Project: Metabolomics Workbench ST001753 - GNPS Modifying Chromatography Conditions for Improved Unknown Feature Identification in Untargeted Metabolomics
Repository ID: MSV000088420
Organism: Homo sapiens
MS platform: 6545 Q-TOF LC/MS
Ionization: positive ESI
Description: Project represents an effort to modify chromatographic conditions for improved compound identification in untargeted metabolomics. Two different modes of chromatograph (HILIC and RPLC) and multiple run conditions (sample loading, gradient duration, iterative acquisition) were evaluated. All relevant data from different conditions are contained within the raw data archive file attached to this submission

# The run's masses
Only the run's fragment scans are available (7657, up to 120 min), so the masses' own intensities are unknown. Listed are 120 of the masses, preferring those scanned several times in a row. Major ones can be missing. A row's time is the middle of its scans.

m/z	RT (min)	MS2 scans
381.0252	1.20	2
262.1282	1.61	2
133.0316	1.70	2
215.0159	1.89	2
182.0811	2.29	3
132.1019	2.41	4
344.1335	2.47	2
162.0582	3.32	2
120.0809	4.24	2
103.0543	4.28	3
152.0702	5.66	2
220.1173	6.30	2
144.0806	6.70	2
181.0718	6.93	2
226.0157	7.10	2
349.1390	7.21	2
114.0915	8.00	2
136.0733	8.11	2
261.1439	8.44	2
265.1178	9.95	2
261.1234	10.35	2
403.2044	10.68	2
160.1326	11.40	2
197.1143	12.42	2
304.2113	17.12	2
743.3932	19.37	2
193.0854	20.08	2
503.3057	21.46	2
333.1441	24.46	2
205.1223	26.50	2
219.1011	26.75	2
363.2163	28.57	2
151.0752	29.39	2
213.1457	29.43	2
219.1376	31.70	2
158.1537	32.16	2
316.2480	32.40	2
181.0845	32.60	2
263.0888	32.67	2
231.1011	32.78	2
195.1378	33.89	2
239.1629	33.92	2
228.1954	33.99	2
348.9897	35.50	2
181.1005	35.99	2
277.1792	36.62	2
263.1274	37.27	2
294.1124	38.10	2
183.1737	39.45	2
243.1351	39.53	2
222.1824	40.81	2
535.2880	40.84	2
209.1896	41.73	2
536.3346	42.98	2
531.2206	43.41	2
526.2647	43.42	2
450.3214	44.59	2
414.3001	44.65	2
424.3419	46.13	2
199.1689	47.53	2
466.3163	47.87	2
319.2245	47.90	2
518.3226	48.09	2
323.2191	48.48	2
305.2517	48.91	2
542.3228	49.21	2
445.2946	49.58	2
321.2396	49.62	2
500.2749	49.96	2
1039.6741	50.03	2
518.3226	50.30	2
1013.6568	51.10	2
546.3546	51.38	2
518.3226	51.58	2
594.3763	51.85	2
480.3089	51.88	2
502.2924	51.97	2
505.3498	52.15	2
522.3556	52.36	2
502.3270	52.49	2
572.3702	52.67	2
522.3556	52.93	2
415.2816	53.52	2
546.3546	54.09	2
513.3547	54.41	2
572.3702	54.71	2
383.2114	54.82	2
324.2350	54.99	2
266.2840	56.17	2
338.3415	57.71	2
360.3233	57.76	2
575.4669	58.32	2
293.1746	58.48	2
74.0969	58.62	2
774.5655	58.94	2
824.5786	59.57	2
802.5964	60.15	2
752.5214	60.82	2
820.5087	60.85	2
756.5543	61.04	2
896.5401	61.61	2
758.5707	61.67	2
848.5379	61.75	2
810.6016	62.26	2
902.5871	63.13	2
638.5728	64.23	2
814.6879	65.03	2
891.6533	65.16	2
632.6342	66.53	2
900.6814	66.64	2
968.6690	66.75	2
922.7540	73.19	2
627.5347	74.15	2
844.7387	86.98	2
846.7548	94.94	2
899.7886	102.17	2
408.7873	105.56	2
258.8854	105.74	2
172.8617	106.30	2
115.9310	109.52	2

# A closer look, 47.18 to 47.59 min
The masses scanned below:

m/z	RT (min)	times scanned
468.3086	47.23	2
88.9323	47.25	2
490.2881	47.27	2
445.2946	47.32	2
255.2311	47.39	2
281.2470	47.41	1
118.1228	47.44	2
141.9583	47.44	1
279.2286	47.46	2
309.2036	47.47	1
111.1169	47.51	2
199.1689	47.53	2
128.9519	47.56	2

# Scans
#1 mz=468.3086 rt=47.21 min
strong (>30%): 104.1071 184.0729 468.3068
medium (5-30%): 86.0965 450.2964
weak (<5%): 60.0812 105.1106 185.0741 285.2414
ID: Level 3: LPC 14:0 | C22H46NO7P | [M+H]+.
Peaks: 86.0965 = C5H12N+; 104.1071 = C5H14NO+; 184.0729 = C5H15NO4P+; 450.2964 = C22H45NO6P+ (loss of H2O); 468.3068 = C22H47NO7P+ (precursor)

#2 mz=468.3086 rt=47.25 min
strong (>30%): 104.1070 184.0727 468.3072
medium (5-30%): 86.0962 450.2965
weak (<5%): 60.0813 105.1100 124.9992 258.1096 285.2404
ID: lysophosphatidylcholine; LPC 14:0; C22H46NO7P; [M+H]+.
Peaks: 86.0962 = C5H12N+; 104.1070 = C5H14NO+; 184.0727 = C5H15NO4P+; 450.2965 = C22H45NO6P+ (loss of H2O); 468.3072 = C22H47NO7P+ (precursor)

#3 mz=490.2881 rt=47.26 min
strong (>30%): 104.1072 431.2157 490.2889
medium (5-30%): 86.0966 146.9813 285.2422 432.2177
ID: Lipid LPC 14:0 (C22H46NO7P, [M+Na]+), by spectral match. The spectrum gives chain length, not branching or attachment site. Class: lysophosphatidylcholine.
Peaks: 86.0966 = C5H12N+; 104.1072 = C5H14NO+; 146.9813 = C2H5NaO4P+; 285.2422 = C17H33O3+; 431.2157 = C19H37NaO7P+ (loss of C3H9N); 490.2889 = C22H46NNaO7P+ (precursor)

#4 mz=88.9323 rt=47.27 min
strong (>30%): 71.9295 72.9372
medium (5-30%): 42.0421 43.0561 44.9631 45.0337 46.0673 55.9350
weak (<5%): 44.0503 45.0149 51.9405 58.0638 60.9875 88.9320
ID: Likely inorganic or metal-containing ion.

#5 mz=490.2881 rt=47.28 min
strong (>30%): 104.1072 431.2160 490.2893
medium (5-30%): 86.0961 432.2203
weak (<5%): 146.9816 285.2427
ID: LPC 14:0, C22H46NO7P, [M+Na]+ (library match). Compound class: lysophosphatidylcholine.
Peaks: 86.0961 = C5H12N+; 104.1072 = C5H14NO+; 146.9816 = C2H5NaO4P+; 285.2427 = C17H33O3+; 431.2160 = C19H37NaO7P+ (loss of C3H9N); 490.2893 = C22H46NNaO7P+ (precursor)

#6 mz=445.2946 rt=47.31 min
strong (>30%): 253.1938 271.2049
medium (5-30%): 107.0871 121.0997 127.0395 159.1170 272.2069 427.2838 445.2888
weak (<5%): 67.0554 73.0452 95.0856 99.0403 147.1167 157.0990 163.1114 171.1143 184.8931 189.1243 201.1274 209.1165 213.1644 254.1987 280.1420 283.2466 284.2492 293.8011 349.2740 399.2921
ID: Likely formula C27H40O5 ([M+H]+, ion C27H41O5+).
Peaks: 127.0395 = C6H7O3+; 159.1170 = C12H15+; 253.1938 = C19H25+ (loss of C8H16O5); 271.2049 = C19H27O+ (loss of C8H14O4); 427.2838 = C27H39O4+ (loss of H2O); 445.2888 = C27H41O5+ (precursor)

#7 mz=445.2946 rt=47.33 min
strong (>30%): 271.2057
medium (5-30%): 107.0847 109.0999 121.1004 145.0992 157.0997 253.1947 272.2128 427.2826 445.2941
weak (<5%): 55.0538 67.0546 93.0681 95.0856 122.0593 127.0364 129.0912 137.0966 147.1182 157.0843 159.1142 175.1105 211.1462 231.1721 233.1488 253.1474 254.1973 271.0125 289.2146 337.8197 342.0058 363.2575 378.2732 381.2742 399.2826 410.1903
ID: Likely formula C27H40O5 ([M+H]+, ion C27H41O5+). Likely class: Steroids and steroid derivatives.
Peaks: 107.0847 = C8H11+; 121.1004 = C9H13+; 129.0912 = C7H13O2+; 253.1947 = C19H25+ (loss of C8H16O5); 271.2057 = C19H27O+ (loss of C8H14O4); 427.2826 = C27H39O4+ (loss of H2O); 445.2941 = C27H41O5+ (precursor)

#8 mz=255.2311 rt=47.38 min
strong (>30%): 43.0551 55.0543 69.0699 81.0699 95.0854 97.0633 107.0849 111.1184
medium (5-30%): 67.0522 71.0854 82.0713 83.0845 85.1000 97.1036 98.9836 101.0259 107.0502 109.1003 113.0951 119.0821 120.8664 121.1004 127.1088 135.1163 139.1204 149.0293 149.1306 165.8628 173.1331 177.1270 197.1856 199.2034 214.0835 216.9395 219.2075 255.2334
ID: Ion formula C16H31O2+; adduct and structure open.
Peaks: 43.0551 = C3H7+; 55.0543 = C4H7+; 69.0699 = C5H9+ (loss of C11H22O2); 71.0854 = C5H11+ (loss of C11H20O2); 81.0699 = C6H9+ (loss of C10H22O2); 83.0845 = C6H11+ (loss of C10H20O2); 95.0854 = C7H11+ (loss of C9H20O2); 107.0849 = C8H11+; 109.1003 = C8H13+ (loss of C8H18O2); 113.0951 = C7H13O+ (loss of C9H18O); 121.1004 = C9H13+; 135.1163 = C10H15+; 255.2334 = C16H31O2+ (precursor)

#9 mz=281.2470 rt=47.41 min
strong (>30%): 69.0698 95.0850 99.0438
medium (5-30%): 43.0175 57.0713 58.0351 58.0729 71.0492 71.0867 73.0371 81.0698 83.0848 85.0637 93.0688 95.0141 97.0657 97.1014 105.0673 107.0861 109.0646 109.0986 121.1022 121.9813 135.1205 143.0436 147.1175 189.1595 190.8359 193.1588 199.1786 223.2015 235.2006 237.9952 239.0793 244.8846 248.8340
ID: Ion formula C18H33O2+; adduct and structure open.
Peaks: 43.0175 = C2H3O+; 69.0698 = C5H9+; 71.0492 = C4H7O+; 81.0698 = C6H9+; 83.0848 = C6H11+ (loss of C12H22O2); 85.0637 = C5H9O+ (loss of C13H24O); 93.0688 = C7H9+ (loss of C11H24O2); 95.0850 = C7H11+ (loss of C11H22O2); 97.1014 = C7H13+ (loss of C11H20O2); 99.0438 = C5H7O2+ (loss of C13H26); 107.0861 = C8H11+ (loss of C10H22O2); 109.0646 = C7H9O+ (loss of C11H24O); 147.1175 = C11H15+; 193.1588 = C13H21O+ (loss of C5H12O)

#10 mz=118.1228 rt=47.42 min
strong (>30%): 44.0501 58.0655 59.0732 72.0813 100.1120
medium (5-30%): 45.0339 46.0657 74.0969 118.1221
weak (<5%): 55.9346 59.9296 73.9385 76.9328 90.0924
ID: [M+H]+ of C6H15NO, probably N,N-Diethylethanolamine, CCN(CC)CCO.
Structure candidates for C6H15NO [M+H]+, most likely first: N,N-Diethylethanolamine, CCN(CC)CCO: 0.80; other: 0.20
Peaks: 44.0501 = C2H6N+ (loss of C4H10O); 45.0339 = C2H5O+ (loss of C4H11N); 46.0657 = C2H8N+ (loss of C4H8O); 58.0655 = C3H8N+ (loss of C3H8O); 72.0813 = C4H10N+ (loss of C2H6O); 74.0969 = C4H12N+ (loss of C2H4O); 100.1120 = C6H14N+ (loss of H2O); 118.1221 = C6H16NO+ (precursor)

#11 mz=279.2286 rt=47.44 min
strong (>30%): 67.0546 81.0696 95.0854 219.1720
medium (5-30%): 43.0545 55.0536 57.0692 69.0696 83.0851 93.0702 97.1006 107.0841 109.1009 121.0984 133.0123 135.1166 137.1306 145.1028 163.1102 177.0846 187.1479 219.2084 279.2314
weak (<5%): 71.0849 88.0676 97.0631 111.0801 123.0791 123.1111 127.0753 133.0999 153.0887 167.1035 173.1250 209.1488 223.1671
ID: Tentative composition C18H31O2+.
Peaks: 43.0545 = C3H7+; 55.0536 = C4H7+; 57.0692 = C4H9+; 67.0546 = C5H7+; 69.0696 = C5H9+; 81.0696 = C6H9+ (loss of C12H22O2); 83.0851 = C6H11+ (loss of C12H20O2); 93.0702 = C7H9+ (loss of C11H22O2); 95.0854 = C7H11+ (loss of C11H20O2); 97.1006 = C7H13+ (loss of C11H18O2); 109.1009 = C8H13+ (loss of C10H18O2); 127.0753 = C7H11O2+ (loss of C11H20); 135.1166 = C10H15+ (loss of C8H16O2); 279.2314 = C18H31O2+ (precursor)

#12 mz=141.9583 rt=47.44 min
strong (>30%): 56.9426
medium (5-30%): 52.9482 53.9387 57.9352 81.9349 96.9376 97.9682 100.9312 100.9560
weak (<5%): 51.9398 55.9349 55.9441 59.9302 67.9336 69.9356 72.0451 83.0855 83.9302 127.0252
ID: Likely inorganic or metal-containing ion.

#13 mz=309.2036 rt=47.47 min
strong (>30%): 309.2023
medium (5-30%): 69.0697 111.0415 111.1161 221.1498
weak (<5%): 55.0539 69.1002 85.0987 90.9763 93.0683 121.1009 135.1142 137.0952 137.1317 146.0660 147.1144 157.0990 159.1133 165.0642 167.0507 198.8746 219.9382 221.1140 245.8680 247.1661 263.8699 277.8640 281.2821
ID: [M+Na]+ of C16H30O4, probably 2,2,4-Trimethyl-1,3-pentadienol diisobutyrate, CC(C)C(=O)OCC(C)(C)C(OC(=O)C(C)C)C(C)C. Likely class: Carboxylic acids and derivatives.
Structure candidates for C16H30O4 [M+Na]+, most likely first: 2,2,4-Trimethyl-1,3-pentadienol diisobutyrate, CC(C)C(=O)OCC(C)(C)C(OC(=O)C(C)C)C(C)C: 0.81; (3-butanoyloxy-2,2,4-trimethylpentyl) butanoate, CCCC(=O)OCC(C)(C)C(OC(=O)CCC)C(C)C: 0.05; 2,4,4-trimethylpentane-1,3-diyl bis(2-methylpropanoate), CC(C)C(=O)OCC(C)C(OC(=O)C(C)C)C(C)(C)C: 0.03; other: 0.11
Peaks: 55.0539 = C4H7+; 69.0697 = C5H9+; 111.0415 = C4H8NaO2+ (loss of C12H22O2); 111.1161 = C8H15+ (loss of C8H15NaO4); 121.1009 = C9H13+; 137.0952 = C9H13O+; 137.1317 = C10H17+ (loss of C6H13NaO4); 221.1140 = C11H18NaO3+ (loss of C5H12O); 221.1498 = C12H22NaO2+ (loss of C4H8O2); 247.1661 = C14H24NaO2+ (loss of C2H6O2); 309.2023 = C16H30NaO4+ (precursor)

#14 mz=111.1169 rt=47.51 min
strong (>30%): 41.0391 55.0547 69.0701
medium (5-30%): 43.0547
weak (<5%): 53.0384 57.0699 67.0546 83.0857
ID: Ion formula C8H15+; adduct and structure open.
Peaks: 41.0391 = C3H5+ (loss of C5H10); 43.0547 = C3H7+ (loss of C5H8); 55.0547 = C4H7+ (loss of C4H8); 69.0701 = C5H9+ (loss of C3H6)

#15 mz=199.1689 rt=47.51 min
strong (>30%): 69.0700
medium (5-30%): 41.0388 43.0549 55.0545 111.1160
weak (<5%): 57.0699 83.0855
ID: Ion formula C12H23O2+; adduct and structure open.
Peaks: 41.0388 = C3H5+ (loss of C9H18O2); 43.0549 = C3H7+ (loss of C9H16O2); 55.0545 = C4H7+ (loss of C8H16O2); 69.0700 = C5H9+ (loss of C7H14O2); 111.1160 = C8H15+ (loss of C4H8O2)

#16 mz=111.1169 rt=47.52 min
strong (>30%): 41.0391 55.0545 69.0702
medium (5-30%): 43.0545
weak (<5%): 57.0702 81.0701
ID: Ion formula C8H15+; adduct and structure open.
Peaks: 41.0391 = C3H5+ (loss of C5H10); 43.0545 = C3H7+ (loss of C5H8); 55.0545 = C4H7+ (loss of C4H8); 69.0702 = C5H9+ (loss of C3H6)

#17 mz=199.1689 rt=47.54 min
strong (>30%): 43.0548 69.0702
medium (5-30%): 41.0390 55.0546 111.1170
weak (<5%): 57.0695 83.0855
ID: Ion formula C12H23O2+; adduct and structure open.
Peaks: 41.0390 = C3H5+ (loss of C9H18O2); 43.0548 = C3H7+ (loss of C9H16O2); 55.0546 = C4H7+ (loss of C8H16O2); 69.0702 = C5H9+ (loss of C7H14O2); 111.1170 = C8H15+ (loss of C4H8O2)

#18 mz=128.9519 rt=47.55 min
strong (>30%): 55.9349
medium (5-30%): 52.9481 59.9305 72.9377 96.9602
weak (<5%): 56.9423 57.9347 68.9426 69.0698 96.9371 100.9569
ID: Likely inorganic or metal-containing ion.

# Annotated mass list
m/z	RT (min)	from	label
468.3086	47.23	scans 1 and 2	LPC 14:0, C22H46NO7P [M+H]+
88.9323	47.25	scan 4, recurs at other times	probably an inorganic or metal-containing ion (perhaps background, or a peak's tail)
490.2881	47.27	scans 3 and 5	putatively LPC 14:0, C22H46NO7P [M+Na]+
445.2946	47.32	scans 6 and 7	probably C27H40O5 [M+H]+
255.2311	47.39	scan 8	C16H31O2+
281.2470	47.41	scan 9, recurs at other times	C18H33O2+ (perhaps background, or a peak's tail)
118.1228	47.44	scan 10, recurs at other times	likely N,N-Diethylethanolamine, C6H15NO [M+H]+, usually a lab contaminant (perhaps background, or a peak's tail)
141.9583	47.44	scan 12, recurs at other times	probably an inorganic or metal-containing ion (perhaps background, or a peak's tail)
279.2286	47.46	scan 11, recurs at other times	tentatively C18H31O2+ (perhaps background, or a peak's tail)
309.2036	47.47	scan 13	likely 2,2,4-Trimethyl-1,3-pentadienol diisobutyrate, C16H30O4 [M+Na]+, usually a lab contaminant
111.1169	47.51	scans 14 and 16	C8H15+
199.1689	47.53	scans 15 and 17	C12H23O2+
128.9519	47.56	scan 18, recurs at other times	probably an inorganic or metal-containing ion (perhaps background, or a peak's tail)